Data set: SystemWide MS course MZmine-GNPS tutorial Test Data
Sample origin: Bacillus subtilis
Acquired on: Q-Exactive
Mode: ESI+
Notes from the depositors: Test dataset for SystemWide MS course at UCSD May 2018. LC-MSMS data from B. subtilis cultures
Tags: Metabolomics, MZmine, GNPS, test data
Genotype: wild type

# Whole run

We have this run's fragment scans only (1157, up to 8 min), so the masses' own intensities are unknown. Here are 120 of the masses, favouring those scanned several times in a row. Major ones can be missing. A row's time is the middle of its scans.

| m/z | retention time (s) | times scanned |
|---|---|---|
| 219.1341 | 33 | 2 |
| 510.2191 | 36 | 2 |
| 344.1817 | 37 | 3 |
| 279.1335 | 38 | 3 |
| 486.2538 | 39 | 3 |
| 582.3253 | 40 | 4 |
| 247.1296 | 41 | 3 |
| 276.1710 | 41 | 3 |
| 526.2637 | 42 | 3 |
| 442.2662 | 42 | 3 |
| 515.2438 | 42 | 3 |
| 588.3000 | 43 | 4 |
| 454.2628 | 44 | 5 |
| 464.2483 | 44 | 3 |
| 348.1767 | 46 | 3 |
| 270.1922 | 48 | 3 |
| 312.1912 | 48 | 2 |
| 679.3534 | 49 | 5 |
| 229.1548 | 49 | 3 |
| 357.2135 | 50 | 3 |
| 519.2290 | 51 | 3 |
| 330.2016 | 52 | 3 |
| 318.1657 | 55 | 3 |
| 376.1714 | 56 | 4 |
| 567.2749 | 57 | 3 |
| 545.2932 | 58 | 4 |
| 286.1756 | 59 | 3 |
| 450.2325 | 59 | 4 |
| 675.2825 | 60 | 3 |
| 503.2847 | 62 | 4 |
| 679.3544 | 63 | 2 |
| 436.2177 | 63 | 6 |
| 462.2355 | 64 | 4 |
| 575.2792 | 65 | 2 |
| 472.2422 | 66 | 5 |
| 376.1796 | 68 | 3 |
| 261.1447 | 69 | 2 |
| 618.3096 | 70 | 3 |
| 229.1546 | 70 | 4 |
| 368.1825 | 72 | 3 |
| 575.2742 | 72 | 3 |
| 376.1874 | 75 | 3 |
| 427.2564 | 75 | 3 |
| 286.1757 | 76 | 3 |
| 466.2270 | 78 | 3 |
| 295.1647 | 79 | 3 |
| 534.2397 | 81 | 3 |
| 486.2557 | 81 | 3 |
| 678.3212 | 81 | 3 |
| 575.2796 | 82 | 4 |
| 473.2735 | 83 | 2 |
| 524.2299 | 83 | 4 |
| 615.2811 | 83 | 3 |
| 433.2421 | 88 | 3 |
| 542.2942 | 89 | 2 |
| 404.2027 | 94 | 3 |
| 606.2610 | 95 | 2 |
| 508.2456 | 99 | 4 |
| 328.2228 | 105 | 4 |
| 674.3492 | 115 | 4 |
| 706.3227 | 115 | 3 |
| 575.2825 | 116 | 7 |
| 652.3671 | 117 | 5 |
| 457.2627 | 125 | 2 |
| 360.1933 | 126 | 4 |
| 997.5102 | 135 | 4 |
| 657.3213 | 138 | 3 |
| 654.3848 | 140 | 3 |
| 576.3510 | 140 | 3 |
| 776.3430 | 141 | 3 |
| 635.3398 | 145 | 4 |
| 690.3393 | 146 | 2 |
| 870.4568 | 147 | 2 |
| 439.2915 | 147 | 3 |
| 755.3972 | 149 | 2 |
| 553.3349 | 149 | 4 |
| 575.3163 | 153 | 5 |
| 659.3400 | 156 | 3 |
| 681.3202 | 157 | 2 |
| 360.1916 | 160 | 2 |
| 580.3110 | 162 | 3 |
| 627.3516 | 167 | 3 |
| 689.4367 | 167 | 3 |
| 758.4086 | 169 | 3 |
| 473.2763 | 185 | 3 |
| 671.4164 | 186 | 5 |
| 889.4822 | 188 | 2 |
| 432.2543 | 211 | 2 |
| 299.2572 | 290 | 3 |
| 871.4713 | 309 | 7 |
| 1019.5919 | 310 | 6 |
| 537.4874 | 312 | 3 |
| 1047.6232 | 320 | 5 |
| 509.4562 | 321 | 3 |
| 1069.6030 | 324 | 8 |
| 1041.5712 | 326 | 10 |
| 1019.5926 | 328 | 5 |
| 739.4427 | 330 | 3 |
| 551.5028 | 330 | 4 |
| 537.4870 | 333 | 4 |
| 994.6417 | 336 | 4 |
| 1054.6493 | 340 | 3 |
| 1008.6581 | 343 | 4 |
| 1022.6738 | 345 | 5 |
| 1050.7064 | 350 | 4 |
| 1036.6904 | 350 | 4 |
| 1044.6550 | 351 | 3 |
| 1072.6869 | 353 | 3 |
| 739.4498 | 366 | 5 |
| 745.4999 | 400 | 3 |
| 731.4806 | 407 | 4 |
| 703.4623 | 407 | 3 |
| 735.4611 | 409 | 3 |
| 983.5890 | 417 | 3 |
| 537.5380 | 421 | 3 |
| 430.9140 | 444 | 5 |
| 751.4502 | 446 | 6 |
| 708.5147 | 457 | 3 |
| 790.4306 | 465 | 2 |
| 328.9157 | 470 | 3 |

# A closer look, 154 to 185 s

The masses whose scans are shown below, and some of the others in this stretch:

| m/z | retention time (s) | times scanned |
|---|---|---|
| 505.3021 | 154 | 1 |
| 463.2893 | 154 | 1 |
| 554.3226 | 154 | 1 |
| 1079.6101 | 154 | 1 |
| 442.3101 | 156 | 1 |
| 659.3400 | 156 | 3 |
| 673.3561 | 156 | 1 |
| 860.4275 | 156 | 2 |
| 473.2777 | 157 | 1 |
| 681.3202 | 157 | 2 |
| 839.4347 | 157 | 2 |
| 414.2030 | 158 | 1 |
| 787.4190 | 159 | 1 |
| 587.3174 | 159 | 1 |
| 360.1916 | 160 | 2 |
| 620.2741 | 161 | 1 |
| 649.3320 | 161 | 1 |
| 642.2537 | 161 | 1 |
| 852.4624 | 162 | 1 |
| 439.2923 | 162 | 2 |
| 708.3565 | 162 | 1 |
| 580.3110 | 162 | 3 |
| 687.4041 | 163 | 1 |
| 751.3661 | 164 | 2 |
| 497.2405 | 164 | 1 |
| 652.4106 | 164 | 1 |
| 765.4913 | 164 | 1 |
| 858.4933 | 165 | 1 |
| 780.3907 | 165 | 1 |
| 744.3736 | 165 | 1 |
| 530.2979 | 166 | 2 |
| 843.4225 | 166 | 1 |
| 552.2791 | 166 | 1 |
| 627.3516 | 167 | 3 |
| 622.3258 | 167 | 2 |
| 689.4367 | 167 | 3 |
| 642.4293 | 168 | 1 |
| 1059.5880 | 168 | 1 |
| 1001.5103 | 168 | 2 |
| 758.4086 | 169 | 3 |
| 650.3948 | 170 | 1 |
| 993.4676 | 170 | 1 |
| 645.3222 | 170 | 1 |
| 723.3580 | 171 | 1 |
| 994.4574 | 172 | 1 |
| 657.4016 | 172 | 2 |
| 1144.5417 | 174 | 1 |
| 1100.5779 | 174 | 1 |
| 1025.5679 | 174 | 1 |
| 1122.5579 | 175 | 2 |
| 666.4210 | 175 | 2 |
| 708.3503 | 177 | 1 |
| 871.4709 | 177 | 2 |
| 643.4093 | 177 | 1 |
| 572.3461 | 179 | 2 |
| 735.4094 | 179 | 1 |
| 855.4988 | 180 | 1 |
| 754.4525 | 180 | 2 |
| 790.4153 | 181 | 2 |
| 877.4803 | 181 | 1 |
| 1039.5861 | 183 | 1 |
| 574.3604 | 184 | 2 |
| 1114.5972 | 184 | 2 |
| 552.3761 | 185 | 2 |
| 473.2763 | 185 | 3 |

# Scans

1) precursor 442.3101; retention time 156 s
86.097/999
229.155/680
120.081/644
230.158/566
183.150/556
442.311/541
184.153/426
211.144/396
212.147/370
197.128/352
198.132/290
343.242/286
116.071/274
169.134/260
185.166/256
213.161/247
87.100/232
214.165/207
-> By mass alone: 169.134 C9H17N2O+, 120.081 C8H10N+, 116.071 C5H10NO2+, 86.097 C5H12N+. Often a marker: 120.081 (phenylalanine immonium), 86.097 (leucine or isoleucine immonium); isomers are possible.

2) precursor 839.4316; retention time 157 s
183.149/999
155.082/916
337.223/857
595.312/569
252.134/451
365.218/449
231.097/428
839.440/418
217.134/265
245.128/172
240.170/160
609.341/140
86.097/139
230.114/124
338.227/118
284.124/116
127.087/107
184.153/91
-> Tentative composition C41H59N8O11+.
Chance of each structure for C41H58N8O11 [M+H]+:
- CCC(C)C(NC(=O)C1CCCN1C(=O)CNC(=O)C1CCCN1C(=O)C(Cc1ccccc1)NC(=O)C1CCCN1)C(=O)N1CCCC1C(=O)NC(CC(=O)O)C(=O)O (in silico), p=13%
- something else, p=87%
Assigned peaks:
- 86.097: C5H12N+
- 127.087: C6H11N2O+
- 155.082: C7H11N2O2+
- 183.149: C10H19N2O+
- 217.134: C13H17N2O+
- 230.114: C9H16N3O4+
- 231.097: C9H15N2O5+
- 240.170: C12H22N3O2+
- 245.128: C14H17N2O2+
- 252.134: C12H18N3O3+
- 284.124: C12H18N3O5+
- 839.440: C41H59N8O11+ (precursor)

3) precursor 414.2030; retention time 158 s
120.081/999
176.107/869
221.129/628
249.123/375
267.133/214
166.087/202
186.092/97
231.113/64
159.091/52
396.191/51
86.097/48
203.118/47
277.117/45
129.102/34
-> Likely Phe-Thr-Phe, CC(O)C(NC(=O)C(N)Cc1ccccc1)C(=O)NC(Cc1ccccc1)C(=O)O or a close isomer (C22H27N3O5, [M+H]+). Class: Polypeptides.
Assigned peaks:
- 86.097: C5H12N+
- 120.081: C8H10N+
- 159.091: C10H11N2+
- 166.087: C9H12NO2+
- 176.107: C11H14NO+
- 186.092: C12H12NO+
- 203.118: C12H15N2O+
- 221.129: C12H17N2O2+
- 231.113: C13H15N2O2+
- 249.123: C13H17N2O3+
- 267.133: C13H19N2O4+
- 277.117: C14H17N2O4+
- 396.191: C22H26N3O4+

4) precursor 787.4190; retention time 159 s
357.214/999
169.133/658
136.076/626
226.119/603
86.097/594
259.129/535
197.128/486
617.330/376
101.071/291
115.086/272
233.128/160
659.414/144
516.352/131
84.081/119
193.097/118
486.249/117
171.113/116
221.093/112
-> By mass alone: 171.113 C8H15N2O2+, 169.133 C9H17N2O+, 136.076 C8H10NO+, 115.086 C5H11N2O+, 101.071 C4H9N2O+, 86.097 C5H12N+, 84.081 C5H10N+. Often a marker: 136.076 (tyrosine immonium), 86.097 (leucine or isoleucine immonium); isomers are possible.

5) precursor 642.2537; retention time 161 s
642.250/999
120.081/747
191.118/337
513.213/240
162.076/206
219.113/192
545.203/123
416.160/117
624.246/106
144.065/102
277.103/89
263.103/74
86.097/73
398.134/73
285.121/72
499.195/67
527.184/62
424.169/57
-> Precursor loses H2O to 624.246, C5H7NO3 to 513.213. By mass alone: 162.076 C6H12NO4+, 144.065 C6H10NO3+, 120.081 C8H10N+, 86.097 C5H12N+. Often a marker: 120.081 (phenylalanine immonium); isomers are possible.

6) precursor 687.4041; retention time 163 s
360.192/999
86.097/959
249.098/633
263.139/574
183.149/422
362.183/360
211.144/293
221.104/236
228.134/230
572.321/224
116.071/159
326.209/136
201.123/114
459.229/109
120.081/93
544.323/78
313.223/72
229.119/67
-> By mass alone: 120.081 C8H10N+, 116.071 C5H10NO2+, 86.097 C5H12N+. Often a marker: 86.097 (leucine or isoleucine immonium); isomers are possible.

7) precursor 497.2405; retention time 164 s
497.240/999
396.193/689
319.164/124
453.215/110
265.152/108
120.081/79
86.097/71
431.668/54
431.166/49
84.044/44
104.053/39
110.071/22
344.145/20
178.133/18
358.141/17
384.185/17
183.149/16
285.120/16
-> By mass alone: 120.081 C8H10N+, 86.097 C5H12N+, 84.044 C4H6NO+.

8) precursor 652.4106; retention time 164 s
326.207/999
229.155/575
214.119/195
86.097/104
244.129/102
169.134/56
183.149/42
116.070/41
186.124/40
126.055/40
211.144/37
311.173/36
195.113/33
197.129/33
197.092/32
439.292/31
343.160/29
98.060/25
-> By mass alone: 169.134 C9H17N2O+, 86.097 C5H12N+.

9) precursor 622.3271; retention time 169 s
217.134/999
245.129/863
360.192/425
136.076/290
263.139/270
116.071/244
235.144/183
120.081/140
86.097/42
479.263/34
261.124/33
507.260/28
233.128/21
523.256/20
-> By mass alone: 136.076 C8H10NO+, 120.081 C8H10N+, 116.071 C5H10NO2+. Often a marker: 136.076 (tyrosine immonium); isomers are possible. Tentative formulas, best first: C38H44N3O5+, score 0.23.

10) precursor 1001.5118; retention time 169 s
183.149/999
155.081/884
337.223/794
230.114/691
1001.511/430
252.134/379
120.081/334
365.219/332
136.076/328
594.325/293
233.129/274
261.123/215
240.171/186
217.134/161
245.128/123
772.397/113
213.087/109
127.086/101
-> Tentatively CCC(C)C(NC(=O)C1CCCN1C(=O)CNC(=O)C1CCCN1C(=O)C(Cc1ccccc1)NC(=O)C1CCCN1C(=O)C(N)Cc1ccc(O)cc1)C(=O)N1CCCC1C(=O)NC(CC(N)=O)C(=O)O or a related isomer (C50H68N10O12, [M+H]+).
Chance of each structure for C50H68N10O12 [M+H]+:
- CCC(C)C(NC(=O)C1CCCN1C(=O)CNC(=O)C1CCCN1C(=O)C(Cc1ccccc1)NC(=O)C1CCCN1C(=O)C(N)Cc1ccc(O)cc1)C(=O)N1CCCC1C(=O)NC(CC(N)=O)C(=O)O, p=39%
- something else, p=61%
Assigned peaks:
- 120.081: C8H10N+
- 127.086: C6H11N2O+
- 136.076: C8H10NO+
- 155.081: C7H11N2O2+
- 183.149: C10H19N2O+
- 213.087: C9H13N2O4+
- 217.134: C13H17N2O+
- 230.114: C9H16N3O4+
- 233.129: C13H17N2O2+
- 240.171: C12H22N3O2+
- 245.128: C14H17N2O2+
- 252.134: C12H18N3O3+
- 261.123: C14H17N2O3+
- 1001.511: C50H69N10O12+ (precursor)

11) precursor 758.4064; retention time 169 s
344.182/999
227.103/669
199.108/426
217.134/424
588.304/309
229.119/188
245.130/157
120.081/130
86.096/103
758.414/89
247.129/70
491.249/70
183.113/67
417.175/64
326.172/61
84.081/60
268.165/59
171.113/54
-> C37H56N7O10+; most likely C37H55N7O10 as [M+H]+. No structure assigned.
Chance of each structure for C37H55N7O10 [M+H]+:
- CC(NC(=O)C(N)C(C)C)C(=O)N1CCCC1C(=O)NC(Cc1ccccc1)C(=O)N1CCCC1C(=O)NC(CCC(=O)O)C(=O)NC(C(=O)O)C(C)C (in silico), p=15%
- something else, p=85%
Assigned peaks:
- 84.081: C5H10N+
- 86.096: C5H12N+
- 120.081: C8H10N+
- 171.113: C8H15N2O2+
- 183.113: C9H15N2O2+
- 199.108: C9H15N2O3+
- 217.134: C13H17N2O+
- 227.103: C10H15N2O4+
- 229.119: C10H17N2O4+
- 247.129: C10H19N2O5+
- 268.165: C13H22N3O3+
- 588.304: C29H42N5O8+
- 758.414: C37H56N7O10+ (precursor)

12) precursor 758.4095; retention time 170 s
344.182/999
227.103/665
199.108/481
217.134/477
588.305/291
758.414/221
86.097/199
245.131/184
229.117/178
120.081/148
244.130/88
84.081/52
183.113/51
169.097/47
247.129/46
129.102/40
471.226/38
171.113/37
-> C37H56N7O10+; most likely C37H55N7O10 as [M+H]+. No structure assigned.
Chance of each structure for C37H55N7O10 [M+H]+:
- CC(NC(=O)C(N)C(C)C)C(=O)N1CCCC1C(=O)NC(Cc1ccccc1)C(=O)N1CCCC1C(=O)NC(CCC(=O)O)C(=O)NC(C(=O)O)C(C)C (in silico), p=15%
- something else, p=85%
Assigned peaks:
- 84.081: C5H10N+
- 86.097: C5H12N+
- 120.081: C8H10N+
- 169.097: C8H13N2O2+
- 183.113: C9H15N2O2+
- 199.108: C9H15N2O3+
- 217.134: C13H17N2O+
- 227.103: C10H15N2O4+
- 229.117: C8H15N5O3+•
- 247.129: C10H19N2O5+
- 758.414: C37H56N7O10+ (precursor)

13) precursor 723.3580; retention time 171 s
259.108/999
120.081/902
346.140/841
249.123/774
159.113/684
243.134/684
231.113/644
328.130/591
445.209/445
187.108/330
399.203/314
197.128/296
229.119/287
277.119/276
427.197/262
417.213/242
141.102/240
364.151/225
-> By mass alone: 159.113 C7H15N2O2+, 141.102 C7H13N2O+, 120.081 C8H10N+. Often a marker: 120.081 (phenylalanine immonium); isomers are possible.

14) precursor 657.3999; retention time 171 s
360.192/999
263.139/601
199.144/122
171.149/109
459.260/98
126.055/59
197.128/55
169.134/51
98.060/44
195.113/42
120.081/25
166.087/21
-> Likely CC(C)C(N)C(=O)NC(C(=O)NC(C(=O)N1CCCC1C(=O)N1CCCC1C(=O)NC(Cc1ccccc1)C(=O)O)C(C)C)C(C)C or a close isomer (C34H52N6O7, [M+H]+). Class: Polypeptides.
Assigned peaks:
- 98.060: C5H8NO+
- 126.055: C6H8NO2+
- 169.134: C9H17N2O+
- 171.149: C9H19N2O+
- 195.113: C10H15N2O2+
- 197.128: C10H17N2O2+
- 199.144: C10H19N2O2+
- 263.139: C14H19N2O3+
- 360.192: C19H26N3O4+
- 459.260: C24H35N4O5+

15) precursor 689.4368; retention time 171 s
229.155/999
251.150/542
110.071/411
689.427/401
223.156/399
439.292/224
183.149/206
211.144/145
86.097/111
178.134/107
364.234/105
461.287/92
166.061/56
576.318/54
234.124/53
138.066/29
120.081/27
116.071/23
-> Tentatively CC(C)CC(NC(=O)C1CCCN1C(=O)C(CC(C)C)NC(=O)C1CCCN1C(=O)C(CC(C)C)NC(=O)C(N)Cc1cnc[nH]1)C(=O)O or a related isomer (C34H56N8O7, [M+H]+).
Chance of each structure for C34H56N8O7 [M+H]+:
- CC(C)CC(NC(=O)C1CCCN1C(=O)C(CC(C)C)NC(=O)C1CCCN1C(=O)C(CC(C)C)NC(=O)C(N)Cc1cnc[nH]1)C(=O)O, p=31%
- CC(C)CC(N)C(=O)NC(Cc1cnc[nH]1)C(=O)NC(CC(C)C)C(=O)N1CCCC1C(=O)NC(CC(C)C)C(=O)N1CCCC1C(=O)O, p=4%
- something else, p=65%
Assigned peaks:
- 86.097: C5H12N+
- 110.071: C5H8N3+
- 166.061: C7H8N3O2+
- 178.134: C10H16N3+
- 183.149: C10H19N2O+
- 211.144: C11H19N2O2+
- 223.156: C11H19N4O+
- 229.155: C11H21N2O3+
- 234.124: C12H16N3O2+
- 461.287: C23H37N6O4+
- 689.427: C34H57N8O7+ (precursor)

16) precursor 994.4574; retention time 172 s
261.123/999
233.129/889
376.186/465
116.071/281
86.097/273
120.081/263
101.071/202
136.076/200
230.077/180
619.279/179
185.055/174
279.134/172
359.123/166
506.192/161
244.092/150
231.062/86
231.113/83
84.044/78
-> By mass alone: 136.076 C8H10NO+, 120.081 C8H10N+, 116.071 C5H10NO2+, 101.071 C4H9N2O+, 86.097 C5H12N+, 84.044 C4H6NO+. Often a marker: 136.076 (tyrosine immonium), 120.081 (phenylalanine immonium); isomers are possible.

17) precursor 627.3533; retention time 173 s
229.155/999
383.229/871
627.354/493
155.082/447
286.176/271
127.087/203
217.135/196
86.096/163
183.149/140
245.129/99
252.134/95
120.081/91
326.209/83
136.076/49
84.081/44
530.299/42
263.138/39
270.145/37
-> Likely Isoleucine, L-prolyl-phenylalanyl-prolylglycyl-prolyl-, CCC(C)C(NC(=O)C1CCCN1C(=O)CNC(=O)C1CCCN1C(=O)C(Cc1ccccc1)NC(=O)C1CCCN1)C(=O)O or a close isomer (C32H46N6O7, [M+H]+). Class: Polypeptides.
Assigned peaks:
- 84.081: C5H10N+
- 86.096: C5H12N+
- 120.081: C8H10N+
- 127.087: C6H11N2O+
- 136.076: C8H10NO+
- 155.082: C7H11N2O2+
- 183.149: C10H19N2O+
- 217.135: C13H17N2O+
- 229.155: C11H21N2O3+
- 245.129: C14H17N2O2+
- 252.134: C12H18N3O3+
- 286.176: C13H24N3O4+
- 383.229: C18H31N4O5+
- 627.354: C32H47N6O7+ (precursor)

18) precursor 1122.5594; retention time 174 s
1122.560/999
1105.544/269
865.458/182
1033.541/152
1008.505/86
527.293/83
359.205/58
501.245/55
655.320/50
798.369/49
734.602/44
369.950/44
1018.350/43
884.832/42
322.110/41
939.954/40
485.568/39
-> C55H77N11NaO13+; most likely C55H77N11O13 as [M+Na]+. No structure assigned. Class: Carboxylic acids and derivatives. This ion alone may not settle the call.
Assigned peaks:
- 1033.541: C54H74N8NaO11+
- 1122.560: C55H77N11NaO13+ (precursor)

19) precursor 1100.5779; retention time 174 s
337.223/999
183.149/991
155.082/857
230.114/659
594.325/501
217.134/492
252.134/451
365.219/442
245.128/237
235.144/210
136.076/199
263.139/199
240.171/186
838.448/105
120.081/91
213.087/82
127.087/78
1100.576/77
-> Comes out with scan 18, and together they fit one molecule, C55H77N11O13, as [M+Na]+ there and [M+H]+ here. Tentatively CCC(C)C(NC(=O)C1CCCN1C(=O)CNC(=O)C1CCCN1C(=O)C(Cc1ccccc1)NC(=O)C1CCCN1C(=O)C(Cc1ccc(O)cc1)NC(=O)C(N)C(C)C)C(=O)N1CCCC1C(=O)NC(CC(N)=O)C(=O)O or a related isomer (C55H77N11O13, [M+H]+). Class: Carboxylic acids and derivatives.
Chance of each structure for C55H77N11O13 [M+H]+:
- CCC(C)C(NC(=O)C1CCCN1C(=O)CNC(=O)C1CCCN1C(=O)C(Cc1ccccc1)NC(=O)C1CCCN1C(=O)C(Cc1ccc(O)cc1)NC(=O)C(N)C(C)C)C(=O)N1CCCC1C(=O)NC(CC(N)=O)C(=O)O, p=20%
- something else, p=80%
Assigned peaks:
- 120.081: C8H10N+
- 127.087: C6H11N2O+
- 136.076: C8H10NO+
- 155.082: C7H11N2O2+
- 183.149: C10H19N2O+
- 213.087: C9H13N2O4+
- 217.134: C13H17N2O+
- 230.114: C9H16N3O4+
- 235.144: C13H19N2O2+
- 240.171: C12H22N3O2+
- 245.128: C14H17N2O2+
- 252.134: C12H18N3O3+
- 263.139: C14H19N2O3+
- 1100.576: C55H78N11O13+ (precursor)

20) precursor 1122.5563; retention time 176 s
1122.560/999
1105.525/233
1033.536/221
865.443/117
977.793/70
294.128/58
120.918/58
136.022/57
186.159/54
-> Comes out with scan 19, and together they fit one molecule, C55H77N11O13, as [M+H]+ there and [M+Na]+ here. So this ion is probably C55H77N11NaO13+.

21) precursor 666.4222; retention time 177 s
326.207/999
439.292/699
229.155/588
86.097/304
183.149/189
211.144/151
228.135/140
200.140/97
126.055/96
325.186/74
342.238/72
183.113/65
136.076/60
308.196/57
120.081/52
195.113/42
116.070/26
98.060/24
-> C32H56N7O8+; most likely C32H55N7O8 as [M+H]+. No structure assigned.
Assigned peaks:
- 86.097: C5H12N+
- 120.081: C8H10N+
- 126.055: C6H8NO2+
- 136.076: C8H10NO+
- 183.113: C9H15N2O2+
- 183.149: C10H19N2O+
- 195.113: C10H15N2O2+
- 200.140: C9H18N3O2+
- 211.144: C11H19N2O2+
- 228.135: C10H18N3O3+
- 229.155: C11H21N2O3+
- 308.196: C16H26N3O3+
- 326.207: C16H28N3O4+
- 342.238: C17H32N3O4+
- 439.292: C22H39N4O5+

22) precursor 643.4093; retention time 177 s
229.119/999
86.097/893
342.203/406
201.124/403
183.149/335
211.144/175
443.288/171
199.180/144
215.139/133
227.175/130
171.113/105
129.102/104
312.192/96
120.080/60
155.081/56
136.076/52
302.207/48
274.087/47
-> By mass alone: 171.113 C8H15N2O2+, 136.076 C8H10NO+, 120.080 C8H10N+, 86.097 C5H12N+. Often a marker: 86.097 (leucine or isoleucine immonium); isomers are possible.

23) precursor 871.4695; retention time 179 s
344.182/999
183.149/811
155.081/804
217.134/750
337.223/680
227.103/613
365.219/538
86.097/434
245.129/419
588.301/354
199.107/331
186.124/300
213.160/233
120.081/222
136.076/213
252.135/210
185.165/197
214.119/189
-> Tentative composition C46H63N8O9+. Class: Carboxylic acids and derivatives.
Assigned peaks:
- 86.097: C5H12N+
- 120.081: C8H10N+
- 136.076: C8H10NO+
- 155.081: C7H11N2O2+
- 183.149: C10H19N2O+
- 185.165: C10H21N2O+
- 186.124: C8H16N3O2+
- 199.107: C9H15N2O3+
- 213.160: C11H21N2O2+
- 214.119: C9H16N3O3+
- 217.134: C13H17N2O+
- 227.103: C10H15N2O4+
- 245.129: C14H17N2O2+
- 252.135: C12H18N3O3+

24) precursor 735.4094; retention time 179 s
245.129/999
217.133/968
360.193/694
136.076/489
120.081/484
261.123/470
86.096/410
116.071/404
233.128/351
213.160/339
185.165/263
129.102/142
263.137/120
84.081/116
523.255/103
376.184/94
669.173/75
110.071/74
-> Tentatively CC(C)CC(N)C(=O)NC(C(=O)NC(Cc1ccc(O)cc1)C(=O)N1CCCC1C(=O)NC(Cc1ccccc1)C(=O)N1CCCC1C(=O)O)C(C)C or a related isomer (C39H54N6O8, [M+H]+). Class: Polypeptides.
Assigned peaks:
- 84.081: C5H10N+
- 86.096: C5H12N+
- 110.071: C5H8N3+
- 116.071: C5H10NO2+
- 120.081: C8H10N+
- 129.102: C6H13N2O+
- 136.076: C8H10NO+
- 185.165: C10H21N2O+
- 213.160: C11H21N2O2+
- 217.133: C13H17N2O+
- 233.128: C13H17N2O2+
- 245.129: C14H17N2O2+
- 261.123: C14H17N2O3+
- 360.193: C19H26N3O4+
- 376.184: C14H26N5O7+
- 523.255: C28H35N4O6+

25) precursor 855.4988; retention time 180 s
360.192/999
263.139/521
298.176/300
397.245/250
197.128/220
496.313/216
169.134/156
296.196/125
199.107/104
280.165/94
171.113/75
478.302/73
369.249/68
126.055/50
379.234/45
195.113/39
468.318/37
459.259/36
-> Tentatively CC(C)C(NC(=O)C(NC(=O)C1CCCN1C(=O)C(N)C(C)O)C(C)C)C(=O)NC(C(=O)N1CCCC1C(=O)N1CCCC1C(=O)NC(Cc1ccccc1)C(=O)O)C(C)C or a related isomer (C43H66N8O10, [M+H]+). Class: Polypeptides.
Assigned peaks:
- 126.055: C6H8NO2+
- 169.134: C9H17N2O+
- 171.113: C8H15N2O2+
- 197.128: C10H17N2O2+
- 199.107: C9H15N2O3+
- 263.139: C14H19N2O3+
- 280.165: C14H22N3O3+
- 296.196: C15H26N3O3+
- 298.176: C14H24N3O4+

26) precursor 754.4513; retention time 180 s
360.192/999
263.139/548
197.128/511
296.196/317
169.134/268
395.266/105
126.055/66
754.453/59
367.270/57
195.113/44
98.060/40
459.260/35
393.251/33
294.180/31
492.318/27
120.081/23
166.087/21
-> Tentative composition C39H60N7O8+.
Chance of each structure for C39H59N7O8 [M+H]+:
- CC(C)C(NC(=O)C1CCCN1)C(=O)NC(C(=O)NC(C(=O)N1CCCC1C(=O)N1CCCC1C(=O)NC(Cc1ccccc1)C(=O)O)C(C)C)C(C)C (in silico), p=7%
- CC(C)C(N)C(=O)N1CCCC1C(=O)NC(C(=O)NC(C(=O)N1CCCC1C(=O)N1CCCC1C(=O)NC(Cc1ccccc1)C(=O)O)C(C)C)C(C)C (in silico), p=3%
- something else, p=90%
Assigned peaks:
- 98.060: C5H8NO+
- 126.055: C6H8NO2+
- 169.134: C9H17N2O+
- 195.113: C10H15N2O2+
- 197.128: C10H17N2O2+
- 263.139: C14H19N2O3+
- 296.196: C15H26N3O3+
- 754.453: C39H60N7O8+ (precursor)

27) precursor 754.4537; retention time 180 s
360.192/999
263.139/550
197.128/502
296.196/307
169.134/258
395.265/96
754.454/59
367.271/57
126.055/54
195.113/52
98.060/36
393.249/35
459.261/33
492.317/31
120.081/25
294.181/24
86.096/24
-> Tentative composition C39H60N7O8+.
Chance of each structure for C39H59N7O8 [M+H]+:
- CC(C)C(NC(=O)C1CCCN1)C(=O)NC(C(=O)NC(C(=O)N1CCCC1C(=O)N1CCCC1C(=O)NC(Cc1ccccc1)C(=O)O)C(C)C)C(C)C (in silico), p=7%
- CC(C)C(N)C(=O)N1CCCC1C(=O)NC(C(=O)NC(C(=O)N1CCCC1C(=O)N1CCCC1C(=O)NC(Cc1ccccc1)C(=O)O)C(C)C)C(C)C (in silico), p=3%
- something else, p=90%
Assigned peaks:
- 126.055: C6H8NO2+
- 169.134: C9H17N2O+
- 195.113: C10H15N2O2+
- 197.128: C10H17N2O2+
- 263.139: C14H19N2O3+
- 296.196: C15H26N3O3+
- 367.271: C19H35N4O3+
- 754.454: C39H60N7O8+ (precursor)

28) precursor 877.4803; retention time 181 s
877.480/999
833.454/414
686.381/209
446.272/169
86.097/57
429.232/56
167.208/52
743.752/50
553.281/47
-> Comes out with scan 25, and together they fit one molecule, C43H66N8O10, as [M+H]+ there and [M+Na]+ here. Tentatively CC(C)C(NC(=O)C(NC(=O)C1CCCN1C(=O)C(N)C(C)O)C(C)C)C(=O)NC(C(=O)N1CCCC1C(=O)N1CCCC1C(=O)NC(Cc1ccccc1)C(=O)O)C(C)C or a related isomer (C43H66N8O10, [M+Na]+).
Chance of each structure for C43H66N8O10 [M+Na]+:
- CC(C)C(NC(=O)C(NC(=O)C1CCCN1C(=O)C(N)C(C)O)C(C)C)C(=O)NC(C(=O)N1CCCC1C(=O)N1CCCC1C(=O)NC(Cc1ccccc1)C(=O)O)C(C)C, p=29%
- something else, p=71%
Assigned peaks:
- 86.097: C5H12N+
- 686.381: C40H52N3O7+
- 877.480: C43H66N8NaO10+ (precursor)

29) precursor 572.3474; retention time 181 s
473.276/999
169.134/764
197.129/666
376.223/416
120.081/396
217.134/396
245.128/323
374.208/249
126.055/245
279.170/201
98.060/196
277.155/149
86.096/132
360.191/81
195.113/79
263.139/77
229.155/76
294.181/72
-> Tentatively CC(C)CC(NC(=O)C(Cc1ccccc1)NC(=O)C1CCCN1C(=O)C1CCCN1C(=O)C(N)C(C)C)C(=O)O or a related isomer (C30H45N5O6, [M+H]+). Class: Polypeptides.
Assigned peaks:
- 86.096: C5H12N+
- 98.060: C5H8NO+
- 120.081: C8H10N+
- 126.055: C6H8NO2+
- 169.134: C9H17N2O+
- 195.113: C10H15N2O2+
- 197.129: C10H17N2O2+
- 217.134: C13H17N2O+
- 229.155: C11H21N2O3+
- 245.128: C14H17N2O2+
- 263.139: C14H19N2O3+
- 277.155: C15H21N2O3+
- 279.170: C15H23N2O3+
- 294.181: C15H24N3O3+
- 360.191: C19H26N3O4+
- 374.208: C20H28N3O4+
- 376.223: C20H30N3O4+
- 473.276: C25H37N4O5+

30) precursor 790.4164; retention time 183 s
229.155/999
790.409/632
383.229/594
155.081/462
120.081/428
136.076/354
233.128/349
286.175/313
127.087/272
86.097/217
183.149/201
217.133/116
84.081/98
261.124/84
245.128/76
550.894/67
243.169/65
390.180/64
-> By mass alone: 136.076 C8H10NO+, 127.087 C6H11N2O+, 120.081 C8H10N+, 86.097 C5H12N+, 84.081 C5H10N+. Often a marker: 136.076 (tyrosine immonium), 120.081 (phenylalanine immonium), 86.097 (leucine or isoleucine immonium); isomers are possible.

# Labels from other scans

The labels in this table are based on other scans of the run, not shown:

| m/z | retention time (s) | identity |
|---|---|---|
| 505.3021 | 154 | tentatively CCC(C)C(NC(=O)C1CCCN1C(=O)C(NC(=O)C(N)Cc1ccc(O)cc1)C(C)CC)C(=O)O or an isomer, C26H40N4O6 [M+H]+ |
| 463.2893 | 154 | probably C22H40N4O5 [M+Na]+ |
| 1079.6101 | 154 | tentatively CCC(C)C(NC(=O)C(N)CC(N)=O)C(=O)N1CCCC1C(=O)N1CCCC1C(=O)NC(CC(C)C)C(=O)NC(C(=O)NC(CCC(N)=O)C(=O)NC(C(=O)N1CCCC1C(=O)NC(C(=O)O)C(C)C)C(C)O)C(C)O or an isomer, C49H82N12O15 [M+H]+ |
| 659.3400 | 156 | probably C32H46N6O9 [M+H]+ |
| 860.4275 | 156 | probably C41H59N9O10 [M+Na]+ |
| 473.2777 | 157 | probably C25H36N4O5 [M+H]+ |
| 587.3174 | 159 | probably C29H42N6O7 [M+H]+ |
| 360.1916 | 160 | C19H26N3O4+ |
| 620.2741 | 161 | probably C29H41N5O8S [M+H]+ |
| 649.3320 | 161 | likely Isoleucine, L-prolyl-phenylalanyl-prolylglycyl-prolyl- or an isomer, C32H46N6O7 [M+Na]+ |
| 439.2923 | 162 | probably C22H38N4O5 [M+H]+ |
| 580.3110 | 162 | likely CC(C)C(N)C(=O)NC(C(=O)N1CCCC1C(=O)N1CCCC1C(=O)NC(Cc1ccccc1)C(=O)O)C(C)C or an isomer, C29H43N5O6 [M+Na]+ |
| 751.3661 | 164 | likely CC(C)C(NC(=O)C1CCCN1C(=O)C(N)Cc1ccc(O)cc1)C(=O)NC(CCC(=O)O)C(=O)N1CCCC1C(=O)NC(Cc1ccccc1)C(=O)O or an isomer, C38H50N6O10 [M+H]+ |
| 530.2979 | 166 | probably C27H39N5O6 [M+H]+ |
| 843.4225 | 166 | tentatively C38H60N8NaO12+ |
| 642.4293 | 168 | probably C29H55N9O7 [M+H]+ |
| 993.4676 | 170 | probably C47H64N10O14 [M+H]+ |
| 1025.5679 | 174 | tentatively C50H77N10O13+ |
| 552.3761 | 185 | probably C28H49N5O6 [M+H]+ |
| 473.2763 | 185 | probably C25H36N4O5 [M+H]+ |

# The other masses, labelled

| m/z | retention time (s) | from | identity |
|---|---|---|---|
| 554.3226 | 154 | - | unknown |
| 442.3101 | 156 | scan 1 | unknown |
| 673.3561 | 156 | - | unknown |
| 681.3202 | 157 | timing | probably [M+Na]+ of the molecule that gives 659.3400 (C32H46N6O9) |
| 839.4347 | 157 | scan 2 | tentatively C41H59N8O11+ |
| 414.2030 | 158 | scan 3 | likely Phe-Thr-Phe or an isomer, C22H27N3O5 [M+H]+ |
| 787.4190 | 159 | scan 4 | unknown |
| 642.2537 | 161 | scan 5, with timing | probably [M+Na]+ of the molecule that gives 620.2741 (C29H41N5O8S) |
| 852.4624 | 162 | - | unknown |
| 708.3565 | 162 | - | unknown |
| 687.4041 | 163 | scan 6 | unknown |
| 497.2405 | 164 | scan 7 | unknown |
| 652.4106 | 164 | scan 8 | unknown |
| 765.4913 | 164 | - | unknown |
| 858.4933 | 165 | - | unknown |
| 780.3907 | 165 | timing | probably [M+Na]+ of the molecule that gives 758.4086 (C37H55N7O10) |
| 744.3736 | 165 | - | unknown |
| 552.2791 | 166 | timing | probably [M+Na]+ of the molecule that gives 530.2979 (C27H39N5O6) |
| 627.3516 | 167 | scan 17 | likely Isoleucine, L-prolyl-phenylalanyl-prolylglycyl-prolyl- or an isomer, C32H46N6O7 [M+H]+ |
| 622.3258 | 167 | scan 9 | unknown |
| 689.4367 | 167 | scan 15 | tentatively CC(C)CC(NC(=O)C1CCCN1C(=O)C(CC(C)C)NC(=O)C1CCCN1C(=O)C(CC(C)C)NC(=O)C(N)Cc1cnc[nH]1)C(=O)O or an isomer, C34H56N8O7 [M+H]+ |
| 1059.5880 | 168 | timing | probably [2M+H]+ of the molecule that gives 530.2979 (C27H39N5O6) |
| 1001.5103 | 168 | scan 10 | tentatively CCC(C)C(NC(=O)C1CCCN1C(=O)CNC(=O)C1CCCN1C(=O)C(Cc1ccccc1)NC(=O)C1CCCN1C(=O)C(N)Cc1ccc(O)cc1)C(=O)N1CCCC1C(=O)NC(CC(N)=O)C(=O)O or an isomer, C50H68N10O12 [M+H]+ |
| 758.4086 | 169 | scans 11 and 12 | probably C37H55N7O10 [M+H]+ |
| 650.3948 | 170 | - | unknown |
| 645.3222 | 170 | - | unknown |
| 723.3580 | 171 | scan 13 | unknown |
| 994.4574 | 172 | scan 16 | unknown |
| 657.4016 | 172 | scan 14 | likely CC(C)C(N)C(=O)NC(C(=O)NC(C(=O)N1CCCC1C(=O)N1CCCC1C(=O)NC(Cc1ccccc1)C(=O)O)C(C)C)C(C)C or an isomer, C34H52N6O7 [M+H]+ |
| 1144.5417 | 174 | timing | probably [M+2Na-H]+ of the molecule that gives 1100.5779 (C55H77N11O13) |
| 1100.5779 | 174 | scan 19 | tentatively CCC(C)C(NC(=O)C1CCCN1C(=O)CNC(=O)C1CCCN1C(=O)C(Cc1ccccc1)NC(=O)C1CCCN1C(=O)C(Cc1ccc(O)cc1)NC(=O)C(N)C(C)C)C(=O)N1CCCC1C(=O)NC(CC(N)=O)C(=O)O or an isomer, C55H77N11O13 [M+H]+ |
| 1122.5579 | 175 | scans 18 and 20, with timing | probably [M+Na]+ of the molecule that gives 1100.5779 (C55H77N11O13) |
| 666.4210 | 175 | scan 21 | probably C32H55N7O8 [M+H]+ |
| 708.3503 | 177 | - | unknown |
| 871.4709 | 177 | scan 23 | tentatively C46H63N8O9+ |
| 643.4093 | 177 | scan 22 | unknown |
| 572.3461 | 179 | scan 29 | tentatively CC(C)CC(NC(=O)C(Cc1ccccc1)NC(=O)C1CCCN1C(=O)C1CCCN1C(=O)C(N)C(C)C)C(=O)O or an isomer, C30H45N5O6 [M+H]+ |
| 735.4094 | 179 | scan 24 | tentatively CC(C)CC(N)C(=O)NC(C(=O)NC(Cc1ccc(O)cc1)C(=O)N1CCCC1C(=O)NC(Cc1ccccc1)C(=O)N1CCCC1C(=O)O)C(C)C or an isomer, C39H54N6O8 [M+H]+ |
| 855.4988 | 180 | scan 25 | tentatively CC(C)C(NC(=O)C(NC(=O)C1CCCN1C(=O)C(N)C(C)O)C(C)C)C(=O)NC(C(=O)N1CCCC1C(=O)N1CCCC1C(=O)NC(Cc1ccccc1)C(=O)O)C(C)C or an isomer, C43H66N8O10 [M+H]+ |
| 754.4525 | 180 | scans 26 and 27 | tentatively C39H60N7O8+ |
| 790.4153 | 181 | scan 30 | unknown |
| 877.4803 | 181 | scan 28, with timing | probably [M+Na]+ of the molecule that gives 855.4988 (C43H66N8O10) |
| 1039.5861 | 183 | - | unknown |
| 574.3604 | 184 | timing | probably [M+Na]+ of the molecule that gives 552.3761 (C28H49N5O6) |
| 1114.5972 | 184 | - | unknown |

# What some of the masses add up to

- At 156 s, 2 masses probably come from one molecule, C32H46N6O9: 659.3400 [M+H]+ and 681.3202 [M+Na]+.
- At 161 s, 2 masses probably come from one molecule, C29H41N5O8S: 620.2741 [M+H]+ and 642.2537 [M+Na]+.
- At 166 s, 3 masses probably come from one molecule, C27H39N5O6: 530.2979 [M+H]+, 552.2791 [M+Na]+ and 1059.5880 [2M+H]+.
- At 169 s, 2 masses probably come from one molecule, C37H55N7O10: 758.4086 [M+H]+ and 780.3907 [M+Na]+.
- At 174 s, 3 masses probably come from one molecule, tentatively CCC(C)C(NC(=O)C1CCCN1C(=O)CNC(=O)C1CCCN1C(=O)C(Cc1ccccc1)NC(=O)C1CCCN1C(=O)C(Cc1ccc(O)cc1)NC(=O)C(N)C(C)C)C(=O)N1CCCC1C(=O)NC(CC(N)=O)C(=O)O or an isomer (C55H77N11O13): 1100.5779 [M+H]+, 1122.5579 [M+Na]+ and 1144.5417 [M+2Na-H]+.
- At 180 s, 2 masses probably come from one molecule, tentatively CC(C)C(NC(=O)C(NC(=O)C1CCCN1C(=O)C(N)C(C)O)C(C)C)C(=O)NC(C(=O)N1CCCC1C(=O)N1CCCC1C(=O)NC(Cc1ccccc1)C(=O)O)C(C)C or an isomer (C43H66N8O10): 855.4988 [M+H]+ and 877.4803 [M+Na]+.
- At 185 s, 2 masses probably come from one molecule, C28H49N5O6: 552.3761 [M+H]+ and 574.3604 [M+Na]+.